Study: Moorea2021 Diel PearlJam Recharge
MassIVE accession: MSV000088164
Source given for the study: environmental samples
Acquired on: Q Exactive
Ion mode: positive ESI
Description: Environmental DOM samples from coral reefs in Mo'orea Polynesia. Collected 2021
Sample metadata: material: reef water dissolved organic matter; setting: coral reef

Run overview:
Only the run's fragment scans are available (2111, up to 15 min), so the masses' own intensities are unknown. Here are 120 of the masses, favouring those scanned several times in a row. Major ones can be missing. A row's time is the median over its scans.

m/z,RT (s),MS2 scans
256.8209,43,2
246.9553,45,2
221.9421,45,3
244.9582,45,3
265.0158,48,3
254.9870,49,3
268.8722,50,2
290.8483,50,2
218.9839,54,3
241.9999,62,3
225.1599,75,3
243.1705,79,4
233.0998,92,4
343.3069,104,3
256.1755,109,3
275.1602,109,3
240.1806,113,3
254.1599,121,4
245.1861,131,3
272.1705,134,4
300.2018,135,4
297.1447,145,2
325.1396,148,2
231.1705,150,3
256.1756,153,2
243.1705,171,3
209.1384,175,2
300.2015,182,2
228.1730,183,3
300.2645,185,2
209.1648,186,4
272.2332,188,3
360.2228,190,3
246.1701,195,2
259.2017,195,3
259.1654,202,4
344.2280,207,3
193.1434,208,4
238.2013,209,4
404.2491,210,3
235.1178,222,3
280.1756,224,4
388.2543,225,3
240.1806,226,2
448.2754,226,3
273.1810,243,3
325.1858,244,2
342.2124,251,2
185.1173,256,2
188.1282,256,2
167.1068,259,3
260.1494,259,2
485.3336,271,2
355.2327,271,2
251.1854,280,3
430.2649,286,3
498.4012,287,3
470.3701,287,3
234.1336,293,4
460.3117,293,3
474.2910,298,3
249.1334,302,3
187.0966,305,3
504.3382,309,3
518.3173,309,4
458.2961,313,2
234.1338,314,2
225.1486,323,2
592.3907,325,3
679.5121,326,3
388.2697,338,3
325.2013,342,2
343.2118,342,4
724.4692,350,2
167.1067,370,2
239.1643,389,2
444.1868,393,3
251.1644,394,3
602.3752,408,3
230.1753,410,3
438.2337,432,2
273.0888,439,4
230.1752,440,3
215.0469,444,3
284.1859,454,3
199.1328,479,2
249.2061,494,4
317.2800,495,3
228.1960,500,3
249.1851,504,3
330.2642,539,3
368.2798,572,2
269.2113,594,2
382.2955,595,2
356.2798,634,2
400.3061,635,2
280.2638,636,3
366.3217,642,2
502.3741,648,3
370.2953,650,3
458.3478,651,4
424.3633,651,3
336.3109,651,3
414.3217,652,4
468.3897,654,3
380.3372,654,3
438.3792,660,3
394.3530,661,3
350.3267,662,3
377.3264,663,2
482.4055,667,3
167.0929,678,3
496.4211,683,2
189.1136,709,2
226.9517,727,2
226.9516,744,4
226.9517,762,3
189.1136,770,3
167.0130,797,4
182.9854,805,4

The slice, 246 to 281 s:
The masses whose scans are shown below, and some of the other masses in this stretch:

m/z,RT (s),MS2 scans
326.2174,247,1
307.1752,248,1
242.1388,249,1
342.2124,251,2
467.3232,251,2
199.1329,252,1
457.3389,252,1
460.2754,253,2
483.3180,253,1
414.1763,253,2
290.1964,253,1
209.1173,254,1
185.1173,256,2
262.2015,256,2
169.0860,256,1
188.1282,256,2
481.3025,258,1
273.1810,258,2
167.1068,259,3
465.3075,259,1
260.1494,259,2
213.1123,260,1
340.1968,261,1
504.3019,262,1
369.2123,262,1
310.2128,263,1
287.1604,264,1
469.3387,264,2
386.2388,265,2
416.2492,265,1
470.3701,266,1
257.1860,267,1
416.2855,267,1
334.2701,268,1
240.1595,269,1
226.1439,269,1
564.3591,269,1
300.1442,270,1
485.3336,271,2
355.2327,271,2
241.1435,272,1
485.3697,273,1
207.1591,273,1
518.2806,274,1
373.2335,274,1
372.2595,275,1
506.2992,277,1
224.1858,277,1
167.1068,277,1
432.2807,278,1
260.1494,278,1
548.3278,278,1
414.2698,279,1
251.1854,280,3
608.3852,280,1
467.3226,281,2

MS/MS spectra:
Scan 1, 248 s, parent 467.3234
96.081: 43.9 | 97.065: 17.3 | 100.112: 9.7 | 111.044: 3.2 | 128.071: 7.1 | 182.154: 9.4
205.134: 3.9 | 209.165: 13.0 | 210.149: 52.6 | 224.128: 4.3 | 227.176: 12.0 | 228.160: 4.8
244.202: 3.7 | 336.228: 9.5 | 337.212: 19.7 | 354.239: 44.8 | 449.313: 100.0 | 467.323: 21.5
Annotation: Ion C24H43N4O5+, likely [M+H]+ of C24H42N4O5; structure open. Confidence 0.89. Likely class: Lactams.
Peak assignments: 467.323 precursor | 449.313 C24H41N4O4+ | 354.239 C18H32N3O4+ | 337.212 C18H29N2O4+ | 336.228 C18H30N3O3+ | 228.160 C12H22NO3+ | 227.176 C12H23N2O2+ | 224.128 C12H18NO3+ | 210.149 C12H20NO2+ | 209.165 C12H21N2O+ | 182.154 C11H20NO+ | 128.071 C6H10NO2+ | 100.112 C6H14N+ | 97.065 C6H9O+ | 96.081 C6H10N+

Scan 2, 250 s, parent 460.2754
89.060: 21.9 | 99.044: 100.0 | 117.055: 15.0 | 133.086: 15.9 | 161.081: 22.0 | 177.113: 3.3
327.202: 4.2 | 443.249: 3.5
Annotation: Ion C19H42NO11+, likely [M+NH4]+ of C19H38O11; structure open. Confidence 0.94.
Peak assignments: 327.202 C14H31O8+ | 161.081 C7H13O4+ | 133.086 C6H13O3+ | 117.055 C5H9O3+ | 99.044 C5H7O2+ | 89.060 C4H9O2+
Ranked candidates for C19H38O11 [M+NH4]+: O=C(O)CCOCCOCCOCCOCCOCCOCCOCCOCCO (0.20) | O=C(CCOCCOCCOCCOCCO)OCCOCCOCCOCCO (in silico) (0.15) | other (0.65)

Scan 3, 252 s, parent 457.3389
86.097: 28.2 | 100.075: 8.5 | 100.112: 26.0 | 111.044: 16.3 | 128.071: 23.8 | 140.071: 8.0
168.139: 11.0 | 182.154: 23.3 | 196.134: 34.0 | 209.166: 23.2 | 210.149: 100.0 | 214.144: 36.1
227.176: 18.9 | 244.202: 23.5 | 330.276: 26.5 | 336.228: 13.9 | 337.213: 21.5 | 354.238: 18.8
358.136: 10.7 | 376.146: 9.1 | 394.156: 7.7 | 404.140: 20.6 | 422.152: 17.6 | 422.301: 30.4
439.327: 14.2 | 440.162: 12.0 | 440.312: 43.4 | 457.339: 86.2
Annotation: Ion C23H45N4O5+, likely [M+H]+ of C23H44N4O5; structure open. Confidence 0.85.
Peak assignments: 457.339 precursor | 440.312 C23H42N3O5+ | 439.327 C23H43N4O4+ | 422.301 C23H40N3O4+ | 330.276 C17H36N3O3+ | 244.202 C12H26N3O2+ | 227.176 C12H23N2O2+ | 214.144 C11H20NO3+ | 210.149 C12H20NO2+ | 209.166 C12H21N2O+ | 196.134 C11H18NO2+ | 182.154 C11H20NO+ | 168.139 C10H18NO+ | 140.071 C7H10NO2+ | 128.071 C6H10NO2+ | 111.044 C6H7O2+ | 100.112 C6H14N+ | 100.075 C5H10NO+ | 86.097 C5H12N+

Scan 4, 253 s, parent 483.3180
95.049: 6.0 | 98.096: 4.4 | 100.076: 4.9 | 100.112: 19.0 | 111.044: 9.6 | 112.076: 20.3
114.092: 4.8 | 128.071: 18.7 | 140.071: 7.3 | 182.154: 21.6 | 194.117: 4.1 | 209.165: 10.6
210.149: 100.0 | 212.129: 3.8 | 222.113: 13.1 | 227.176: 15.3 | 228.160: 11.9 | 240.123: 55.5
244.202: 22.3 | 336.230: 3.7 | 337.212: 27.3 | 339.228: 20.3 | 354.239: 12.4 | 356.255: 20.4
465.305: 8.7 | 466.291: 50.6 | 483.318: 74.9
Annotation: Ion C24H43N4O6+, likely [M+H]+ of C24H42N4O6; structure open. Confidence 0.74.
Peak assignments: 483.318 precursor | 466.291 C24H40N3O6+ | 356.255 C18H34N3O4+ | 354.239 C18H32N3O4+ | 339.228 C18H31N2O4+ | 337.212 C18H29N2O4+ | 244.202 C12H26N3O2+ | 240.123 C12H18NO4+ | 228.160 C12H22NO3+ | 227.176 C12H23N2O2+ | 222.113 C12H16NO3+ | 210.149 C12H20NO2+ | 209.165 C12H21N2O+ | 194.117 C11H16NO2+ | 182.154 C11H20NO+ | 140.071 C7H10NO2+ | 128.071 C6H10NO2+ | 114.092 C6H12NO+ | 112.076 C6H10NO+ | 111.044 C6H7O2+ | 100.112 C6H14N+ | 100.076 C5H10NO+ | 98.096 C6H12N+ | 95.049 C6H7O+

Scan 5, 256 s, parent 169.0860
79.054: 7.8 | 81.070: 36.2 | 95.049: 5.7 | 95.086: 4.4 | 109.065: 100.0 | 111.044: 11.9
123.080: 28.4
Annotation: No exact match. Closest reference: Vanylglycol, COc1cc(C(O)CO)ccc1O ([M+H-H2O]+ 167.0703), shifted by +2.0157 (+H2). 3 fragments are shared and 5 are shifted. Ion formula C9H13O3+. The link is tentative.
Peak assignments: 123.080 C8H11O+ | 111.044 C6H7O2+ | 109.065 C7H9O+ | 95.049 C6H7O+ | 81.070 C6H9+ | 79.054 C6H7+

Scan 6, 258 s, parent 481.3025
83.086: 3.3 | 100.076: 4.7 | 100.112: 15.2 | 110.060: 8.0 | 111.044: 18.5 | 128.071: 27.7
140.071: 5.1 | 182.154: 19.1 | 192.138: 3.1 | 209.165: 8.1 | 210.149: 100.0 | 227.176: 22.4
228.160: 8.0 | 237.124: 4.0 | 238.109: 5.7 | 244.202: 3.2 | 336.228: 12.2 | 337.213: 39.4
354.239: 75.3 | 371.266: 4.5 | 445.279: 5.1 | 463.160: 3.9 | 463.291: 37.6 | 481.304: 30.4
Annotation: Formula only (level 4): C24H40N4O6, [M+H]+.
Peak assignments: 481.304 precursor | 463.291 C24H39N4O5+ | 371.266 C18H35N4O4+ | 354.239 C18H32N3O4+ | 337.213 C18H29N2O4+ | 336.228 C18H30N3O3+ | 237.124 C12H17N2O3+ | 228.160 C12H22NO3+ | 227.176 C12H23N2O2+ | 210.149 C12H20NO2+ | 209.165 C12H21N2O+ | 182.154 C11H20NO+ | 140.071 C7H10NO2+ | 128.071 C6H10NO2+ | 111.044 C6H7O2+ | 110.060 C6H8NO+ | 100.112 C6H14N+ | 100.076 C5H10NO+

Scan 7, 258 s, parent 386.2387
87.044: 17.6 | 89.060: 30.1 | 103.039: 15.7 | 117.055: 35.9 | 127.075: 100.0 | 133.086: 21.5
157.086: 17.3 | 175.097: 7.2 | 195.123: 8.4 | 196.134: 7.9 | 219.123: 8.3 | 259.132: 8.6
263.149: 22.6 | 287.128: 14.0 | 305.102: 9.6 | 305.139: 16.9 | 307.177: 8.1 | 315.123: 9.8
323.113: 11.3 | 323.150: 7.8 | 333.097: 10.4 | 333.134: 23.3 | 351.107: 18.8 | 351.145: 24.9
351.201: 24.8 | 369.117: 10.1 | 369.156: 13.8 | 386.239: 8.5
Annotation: Ion C16H36NO9+, likely [M+NH4]+ of C16H32O9; structure open. Confidence 0.94. Likely class: Organooxygen compounds.
Peak assignments: 386.239 precursor | 351.201 C16H31O8+ | 196.134 C11H18NO2+ | 195.123 C8H19O5+ | 175.097 C8H15O4+ | 157.086 C8H13O3+ | 133.086 C6H13O3+ | 127.075 C7H11O2+ | 117.055 C5H9O3+ | 103.039 C4H7O3+ | 89.060 C4H9O2+ | 87.044 C4H7O2+

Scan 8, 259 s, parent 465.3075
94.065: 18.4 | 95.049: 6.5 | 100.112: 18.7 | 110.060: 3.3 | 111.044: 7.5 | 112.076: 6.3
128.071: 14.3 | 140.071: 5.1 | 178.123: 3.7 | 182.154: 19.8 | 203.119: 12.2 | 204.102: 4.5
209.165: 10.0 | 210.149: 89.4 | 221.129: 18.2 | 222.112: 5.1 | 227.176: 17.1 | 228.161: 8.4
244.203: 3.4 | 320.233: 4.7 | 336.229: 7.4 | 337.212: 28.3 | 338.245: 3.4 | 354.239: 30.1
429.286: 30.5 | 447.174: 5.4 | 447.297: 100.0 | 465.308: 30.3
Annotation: Ion C24H41N4O5+, likely [M+H]+ of C24H40N4O5; structure open. Confidence 0.71.
Peak assignments: 465.308 precursor | 447.297 C24H39N4O4+ | 429.286 C24H37N4O3+ | 354.239 C18H32N3O4+ | 337.212 C18H29N2O4+ | 336.229 C18H30N3O3+ | 320.233 C18H30N3O2+ | 228.161 C12H22NO3+ | 227.176 C12H23N2O2+ | 222.112 C12H16NO3+ | 221.129 C12H17N2O2+ | 210.149 C12H20NO2+ | 209.165 C12H21N2O+ | 204.102 C12H14NO2+ | 203.119 C12H15N2O+ | 182.154 C11H20NO+ | 140.071 C7H10NO2+ | 128.071 C6H10NO2+ | 112.076 C6H10NO+ | 111.044 C6H7O2+ | 100.112 C6H14N+ | 95.049 C6H7O+ | 94.065 C6H8N+

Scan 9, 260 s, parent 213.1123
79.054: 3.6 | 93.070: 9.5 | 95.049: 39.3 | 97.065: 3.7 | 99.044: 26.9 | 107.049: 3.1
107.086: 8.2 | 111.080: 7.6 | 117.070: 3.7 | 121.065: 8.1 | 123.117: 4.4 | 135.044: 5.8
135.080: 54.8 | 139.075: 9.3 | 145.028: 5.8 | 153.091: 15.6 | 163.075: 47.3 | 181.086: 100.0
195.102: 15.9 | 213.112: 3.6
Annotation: Composition C11H17O4+; not identified further. Confidence 1.00.
Peak assignments: 213.112 precursor | 195.102 C11H15O3+ | 181.086 C10H13O3+ | 163.075 C10H11O2+ | 153.091 C9H13O2+ | 139.075 C8H11O2+ | 135.080 C9H11O+ | 135.044 C8H7O2+ | 123.117 C9H15+ | 121.065 C8H9O+ | 111.080 C7H11O+ | 107.086 C8H11+ | 99.044 C5H7O2+ | 95.049 C6H7O+ | 93.070 C7H9+

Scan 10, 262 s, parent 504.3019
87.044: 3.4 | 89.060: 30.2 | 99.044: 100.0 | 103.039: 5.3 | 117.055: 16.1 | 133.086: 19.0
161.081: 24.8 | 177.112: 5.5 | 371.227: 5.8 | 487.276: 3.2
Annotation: Ion C21H46NO12+, likely [M+NH4]+ of C21H42O12; structure open. Confidence 0.94.
Peak assignments: 371.227 C16H35O9+ | 177.112 C8H17O4+ | 161.081 C7H13O4+ | 133.086 C6H13O3+ | 117.055 C5H9O3+ | 103.039 C4H7O3+ | 99.044 C5H7O2+ | 89.060 C4H9O2+
Ranked candidates for C21H42O12 [M+NH4]+: O=C(O)CCOCCOCCOCCOCCOCCOCCOCCOCCOCCO (0.26) | O=C(CCOCCOCCOCCOCCOCCOCCOCCOCCO)OCCO (in silico) (0.07) | other (0.67)

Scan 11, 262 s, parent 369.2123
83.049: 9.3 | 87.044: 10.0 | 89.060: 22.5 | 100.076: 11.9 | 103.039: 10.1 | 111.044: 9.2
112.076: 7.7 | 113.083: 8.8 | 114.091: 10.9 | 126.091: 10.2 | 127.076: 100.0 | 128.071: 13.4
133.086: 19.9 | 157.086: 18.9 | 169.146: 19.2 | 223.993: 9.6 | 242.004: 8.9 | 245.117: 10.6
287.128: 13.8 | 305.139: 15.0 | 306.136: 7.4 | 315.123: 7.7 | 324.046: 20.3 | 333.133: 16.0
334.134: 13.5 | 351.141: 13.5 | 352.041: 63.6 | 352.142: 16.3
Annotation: Elutes with scan 7, and together they fit one molecule, C16H32O9, as [M+NH4]+ there and [M+H]+ here. The ion is then C16H33O9+.

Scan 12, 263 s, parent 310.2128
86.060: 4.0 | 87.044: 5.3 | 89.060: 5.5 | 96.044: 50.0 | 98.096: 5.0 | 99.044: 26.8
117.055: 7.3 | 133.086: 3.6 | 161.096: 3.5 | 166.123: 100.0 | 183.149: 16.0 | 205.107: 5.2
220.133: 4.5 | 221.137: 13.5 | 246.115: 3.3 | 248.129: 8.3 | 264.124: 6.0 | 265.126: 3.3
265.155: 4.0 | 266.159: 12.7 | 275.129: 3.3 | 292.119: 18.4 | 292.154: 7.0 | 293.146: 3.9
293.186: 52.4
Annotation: Composition C16H28N3O3+; not identified further. Confidence 0.99.
Peak assignments: 293.186 C16H25N2O3+ | 220.133 C13H18NO2+ | 183.149 C10H19N2O+ | 166.123 C10H16NO+ | 117.055 C5H9O3+ | 99.044 C5H7O2+ | 98.096 C6H12N+ | 96.044 C5H6NO+ | 87.044 C4H7O2+

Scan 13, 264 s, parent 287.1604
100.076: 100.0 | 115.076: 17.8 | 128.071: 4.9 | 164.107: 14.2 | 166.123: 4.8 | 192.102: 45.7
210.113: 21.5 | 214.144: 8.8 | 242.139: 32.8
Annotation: Best ion formula, uncertain: C13H23N2O5+. Confidence 0.80.
Peak assignments: 242.139 C12H20NO4+ | 214.144 C11H20NO3+ | 210.113 C11H16NO3+ | 192.102 C11H14NO2+ | 166.123 C10H16NO+ | 164.107 C10H14NO+ | 128.071 C6H10NO2+ | 115.076 C6H11O2+ | 100.076 C5H10NO+

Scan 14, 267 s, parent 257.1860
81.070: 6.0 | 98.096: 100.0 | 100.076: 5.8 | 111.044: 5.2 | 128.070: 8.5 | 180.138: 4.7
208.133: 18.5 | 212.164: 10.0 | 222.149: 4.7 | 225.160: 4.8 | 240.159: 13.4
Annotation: Ion C13H25N2O3+, likely [M+H]+ of C13H24N2O3; structure open. Confidence 0.89.
Peak assignments: 240.159 C13H22NO3+ | 225.160 C12H21N2O2+ | 222.149 C13H20NO2+ | 212.164 C12H22NO2+ | 208.133 C12H18NO2+ | 180.138 C11H18NO+ | 128.070 C6H10NO2+ | 111.044 C6H7O2+ | 100.076 C5H10NO+ | 98.096 C6H12N+ | 81.070 C6H9+

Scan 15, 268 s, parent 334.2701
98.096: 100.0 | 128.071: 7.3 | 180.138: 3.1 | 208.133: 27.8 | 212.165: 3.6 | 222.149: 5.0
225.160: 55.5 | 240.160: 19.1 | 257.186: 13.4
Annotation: Small ions: 128.071 C6H10NO2+, 98.096 C6H12N+. Ranked ion formulas (unconfirmed): C16H36N3O4+ 0.09.

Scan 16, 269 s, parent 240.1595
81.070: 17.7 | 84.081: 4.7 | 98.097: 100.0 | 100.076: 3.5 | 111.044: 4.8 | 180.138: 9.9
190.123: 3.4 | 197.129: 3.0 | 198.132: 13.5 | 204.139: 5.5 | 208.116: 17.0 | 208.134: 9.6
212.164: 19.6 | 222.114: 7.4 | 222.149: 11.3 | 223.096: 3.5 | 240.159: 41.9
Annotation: Elutes with scan 14, and together they fit one molecule, C13H24N2O3, as [M+H]+ there and [M+H-NH3]+ here. That would make the ion C13H22NO3+.
Peak assignments: 240.159 precursor | 222.149 C13H20NO2+ | 212.164 C12H22NO2+ | 208.134 C12H18NO2+ | 204.139 C13H18NO+ | 180.138 C11H18NO+ | 111.044 C6H7O2+ | 98.097 C6H12N+ | 84.081 C5H10N+ | 81.070 C6H9+

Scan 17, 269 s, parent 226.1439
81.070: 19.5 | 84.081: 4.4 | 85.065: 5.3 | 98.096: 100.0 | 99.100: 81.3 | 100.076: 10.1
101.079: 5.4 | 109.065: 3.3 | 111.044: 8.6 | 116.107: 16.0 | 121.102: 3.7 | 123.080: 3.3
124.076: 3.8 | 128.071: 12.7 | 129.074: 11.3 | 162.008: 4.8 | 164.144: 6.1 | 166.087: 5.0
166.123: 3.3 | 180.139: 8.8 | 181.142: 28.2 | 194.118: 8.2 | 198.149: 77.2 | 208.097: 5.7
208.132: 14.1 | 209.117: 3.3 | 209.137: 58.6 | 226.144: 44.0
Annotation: Composition C12H20NO3+; not identified further. Confidence 1.00.
Peak assignments: 226.144 precursor | 198.149 C11H20NO2+ | 194.118 C11H16NO2+ | 180.139 C11H18NO+ | 166.087 C9H12NO2+ | 164.144 C11H18N+ | 128.071 C6H10NO2+ | 116.107 C6H14NO+ | 111.044 C6H7O2+ | 100.076 C5H10NO+ | 98.096 C6H12N+ | 85.065 C5H9O+ | 84.081 C5H10N+ | 81.070 C6H9+

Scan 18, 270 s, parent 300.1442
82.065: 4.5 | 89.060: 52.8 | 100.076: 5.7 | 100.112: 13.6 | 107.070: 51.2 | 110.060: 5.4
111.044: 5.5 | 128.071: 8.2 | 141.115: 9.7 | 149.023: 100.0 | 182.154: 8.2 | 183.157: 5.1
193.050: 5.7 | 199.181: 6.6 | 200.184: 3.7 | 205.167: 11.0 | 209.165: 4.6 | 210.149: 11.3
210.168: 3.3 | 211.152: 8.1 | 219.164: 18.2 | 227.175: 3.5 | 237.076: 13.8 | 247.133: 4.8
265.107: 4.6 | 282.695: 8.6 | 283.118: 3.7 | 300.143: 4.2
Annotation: Ion C14H22NO6+, likely [M+NH4]+ of C14H18O6; structure open. Confidence 0.96.
Peak assignments: 300.143 precursor | 265.107 C14H17O5+ | 237.076 C12H13O5+ | 210.149 C12H20NO2+ | 182.154 C11H20NO+ | 149.023 C8H5O3+ | 111.044 C6H7O2+ | 107.070 C4H11O3+ | 89.060 C4H9O2+

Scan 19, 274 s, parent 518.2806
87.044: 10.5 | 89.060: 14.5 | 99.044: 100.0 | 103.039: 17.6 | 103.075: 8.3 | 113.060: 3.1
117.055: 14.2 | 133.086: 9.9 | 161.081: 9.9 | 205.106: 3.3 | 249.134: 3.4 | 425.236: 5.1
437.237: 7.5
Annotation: Ion C21H44NO13+, likely [M+NH4]+ of C21H40O13; structure open. Confidence 0.94.
Peak assignments: 437.237 C20H37O10+ | 161.081 C7H13O4+ | 133.086 C6H13O3+ | 117.055 C5H9O3+ | 103.075 C5H11O2+ | 103.039 C4H7O3+ | 99.044 C5H7O2+ | 89.060 C4H9O2+ | 87.044 C4H7O2+

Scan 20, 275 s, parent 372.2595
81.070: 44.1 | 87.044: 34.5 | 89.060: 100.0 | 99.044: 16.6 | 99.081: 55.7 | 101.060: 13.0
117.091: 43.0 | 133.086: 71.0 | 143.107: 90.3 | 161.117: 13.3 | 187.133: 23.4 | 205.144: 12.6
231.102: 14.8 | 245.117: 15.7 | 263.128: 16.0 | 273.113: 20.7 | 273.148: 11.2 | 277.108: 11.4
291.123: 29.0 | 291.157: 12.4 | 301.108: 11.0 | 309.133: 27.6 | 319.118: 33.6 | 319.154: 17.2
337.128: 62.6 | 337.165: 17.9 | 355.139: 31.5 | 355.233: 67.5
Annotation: Ion C16H38NO8+, likely [M+NH4]+ of C16H34O8; structure open. Confidence 0.98.
Peak assignments: 355.233 C16H35O8+ | 187.133 C10H19O3+ | 161.117 C8H17O3+ | 143.107 C8H15O2+ | 133.086 C6H13O3+ | 117.091 C6H13O2+ | 101.060 C5H9O2+ | 99.081 C6H11O+ | 99.044 C5H7O2+ | 89.060 C4H9O2+ | 87.044 C4H7O2+ | 81.070 C6H9+

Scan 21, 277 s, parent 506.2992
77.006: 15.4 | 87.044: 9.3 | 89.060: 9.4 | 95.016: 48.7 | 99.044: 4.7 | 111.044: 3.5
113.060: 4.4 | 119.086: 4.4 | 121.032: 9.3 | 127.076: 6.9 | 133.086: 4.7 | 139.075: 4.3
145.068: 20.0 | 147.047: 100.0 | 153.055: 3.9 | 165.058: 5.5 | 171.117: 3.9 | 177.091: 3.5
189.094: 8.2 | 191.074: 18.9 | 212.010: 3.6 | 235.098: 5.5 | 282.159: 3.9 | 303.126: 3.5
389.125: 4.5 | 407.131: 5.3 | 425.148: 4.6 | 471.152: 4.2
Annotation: Best ion formula, uncertain: C25H45KN3O5+. This ion alone may not settle the call. Much of the strong signal is not assigned to this ion.

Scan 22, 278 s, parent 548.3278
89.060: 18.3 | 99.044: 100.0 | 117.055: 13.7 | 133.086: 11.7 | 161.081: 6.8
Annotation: Ion C23H50NO13+, likely [M+NH4]+ of C23H46O13; structure open. Confidence 0.96.
Peak assignments: 161.081 C7H13O4+ | 133.086 C6H13O3+ | 117.055 C5H9O3+ | 99.044 C5H7O2+ | 89.060 C4H9O2+
Ranked candidates for C23H46O13 [M+NH4]+: O=C(O)CCOCCOCCOCCOCCOCCOCCOCCOCCOCCOCCO (0.13) | O=C(CCOCCOCCOCCOCCOCCOCCOCCOCCOCCO)OCCO (in silico) (0.08) | other (0.79)

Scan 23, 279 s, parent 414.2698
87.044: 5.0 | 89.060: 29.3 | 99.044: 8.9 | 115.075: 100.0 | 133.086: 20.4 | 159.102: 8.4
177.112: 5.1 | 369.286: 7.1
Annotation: Ion C18H40NO9+, likely [M+NH4]+ of C18H36O9; structure open. Confidence 0.97.
Peak assignments: 177.112 C8H17O4+ | 159.102 C8H15O3+ | 133.086 C6H13O3+ | 115.075 C6H11O2+ | 99.044 C5H7O2+ | 89.060 C4H9O2+ | 87.044 C4H7O2+
Ranked candidates for C18H36O9 [M+NH4]+: C=COCCOCCOCCOCCOCCOCCOCCOCCO (0.17) | CCCC(=O)OCCOCCOCCOCCOCCOCCOCCO (0.08) | CC(=O)CCOCCOCCOCCOCCOCCOCCOCCO (in silico) (0.04) | other (0.71)

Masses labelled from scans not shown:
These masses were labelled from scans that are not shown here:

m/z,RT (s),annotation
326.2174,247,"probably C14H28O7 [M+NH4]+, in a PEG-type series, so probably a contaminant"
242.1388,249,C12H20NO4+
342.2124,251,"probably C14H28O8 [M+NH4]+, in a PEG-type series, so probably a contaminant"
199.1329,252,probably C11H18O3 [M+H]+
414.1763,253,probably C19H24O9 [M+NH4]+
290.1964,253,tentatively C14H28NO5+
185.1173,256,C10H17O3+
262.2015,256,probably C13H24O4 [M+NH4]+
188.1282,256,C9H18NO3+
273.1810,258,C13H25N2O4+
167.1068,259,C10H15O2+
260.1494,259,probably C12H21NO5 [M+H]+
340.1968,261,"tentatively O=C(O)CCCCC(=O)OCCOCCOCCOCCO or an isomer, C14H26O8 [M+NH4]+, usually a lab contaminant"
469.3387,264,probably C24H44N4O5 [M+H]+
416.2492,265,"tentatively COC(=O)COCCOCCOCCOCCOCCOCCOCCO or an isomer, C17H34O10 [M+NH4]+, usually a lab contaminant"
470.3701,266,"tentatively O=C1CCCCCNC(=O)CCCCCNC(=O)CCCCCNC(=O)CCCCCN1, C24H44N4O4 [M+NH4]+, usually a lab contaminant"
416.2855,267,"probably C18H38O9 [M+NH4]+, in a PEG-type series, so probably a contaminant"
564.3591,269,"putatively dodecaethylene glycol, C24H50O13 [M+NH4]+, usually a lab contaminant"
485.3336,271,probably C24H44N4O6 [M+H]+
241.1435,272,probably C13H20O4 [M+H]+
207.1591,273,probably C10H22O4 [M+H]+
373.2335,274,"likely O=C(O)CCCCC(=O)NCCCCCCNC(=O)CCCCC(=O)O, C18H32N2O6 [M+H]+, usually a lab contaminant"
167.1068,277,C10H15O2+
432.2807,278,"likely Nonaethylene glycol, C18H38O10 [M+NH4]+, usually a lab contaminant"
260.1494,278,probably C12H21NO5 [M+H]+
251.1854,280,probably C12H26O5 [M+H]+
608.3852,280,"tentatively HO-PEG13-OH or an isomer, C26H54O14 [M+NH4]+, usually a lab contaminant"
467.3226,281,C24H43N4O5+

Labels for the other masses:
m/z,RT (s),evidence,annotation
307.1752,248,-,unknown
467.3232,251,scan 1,probably C24H42N4O5 [M+H]+
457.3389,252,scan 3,probably C23H44N4O5 [M+H]+
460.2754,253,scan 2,"probably C19H38O11 [M+NH4]+, in a PEG-type series, so probably a contaminant"
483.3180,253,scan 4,probably C24H42N4O6 [M+H]+
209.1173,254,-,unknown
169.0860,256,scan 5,C9H13O3+
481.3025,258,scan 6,probably C24H40N4O6 [M+H]+
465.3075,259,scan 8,probably C24H40N4O5 [M+H]+
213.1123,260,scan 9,C11H17O4+
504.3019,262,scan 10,"probably C21H42O12 [M+NH4]+, in a PEG-type series, so probably a contaminant"
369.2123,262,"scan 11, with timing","probably [M+H]+ of the molecule that gives 386.2388 (C16H32O9), in a PEG-type series, so probably a contaminant"
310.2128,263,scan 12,C16H28N3O3+
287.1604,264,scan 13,tentatively C13H23N2O5+
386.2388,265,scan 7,"probably C16H32O9 [M+NH4]+, in a PEG-type series, so probably a contaminant"
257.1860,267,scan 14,probably C13H24N2O3 [M+H]+
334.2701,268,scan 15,unknown
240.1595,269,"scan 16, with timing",probably [M+H-NH3]+ of the molecule that gives 257.1860 (C13H24N2O3)
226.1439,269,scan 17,C12H20NO3+
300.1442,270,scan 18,probably C14H18O6 [M+NH4]+
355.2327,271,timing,"probably [M+H]+ of the molecule that gives 372.2595 (C16H34O8), in a PEG-type series, so probably a contaminant"
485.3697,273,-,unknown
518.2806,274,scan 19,probably C21H40O13 [M+NH4]+
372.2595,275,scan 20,"probably C16H34O8 [M+NH4]+, in a PEG-type series, so probably a contaminant"
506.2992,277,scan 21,tentatively C25H45KN3O5+ (the spectrum may be mixed)
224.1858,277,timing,probably [M+NH4]+ of the molecule that gives 207.1591 (C10H22O4)
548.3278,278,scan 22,"probably C23H46O13 [M+NH4]+, in a PEG-type series, so probably a contaminant"
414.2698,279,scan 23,"probably C18H36O9 [M+NH4]+, in a PEG-type series, so probably a contaminant"

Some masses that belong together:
- At 265 s, 2 masses probably come from one molecule, C16H32O9, in a PEG-type series, so probably a contaminant: 386.2388 [M+NH4]+ and 369.2123 [M+H]+.
- At 267 s, 2 masses probably come from one molecule, C13H24N2O3: 257.1860 [M+H]+ and 240.1595 [M+H-NH3]+.
- At 273 s, 2 masses probably come from one molecule, C10H22O4: 207.1591 [M+H]+ and 224.1858 [M+NH4]+.
- At 275 s, 2 masses probably come from one molecule, C16H34O8, in a PEG-type series, so probably a contaminant: 372.2595 [M+NH4]+ and 355.2327 [M+H]+.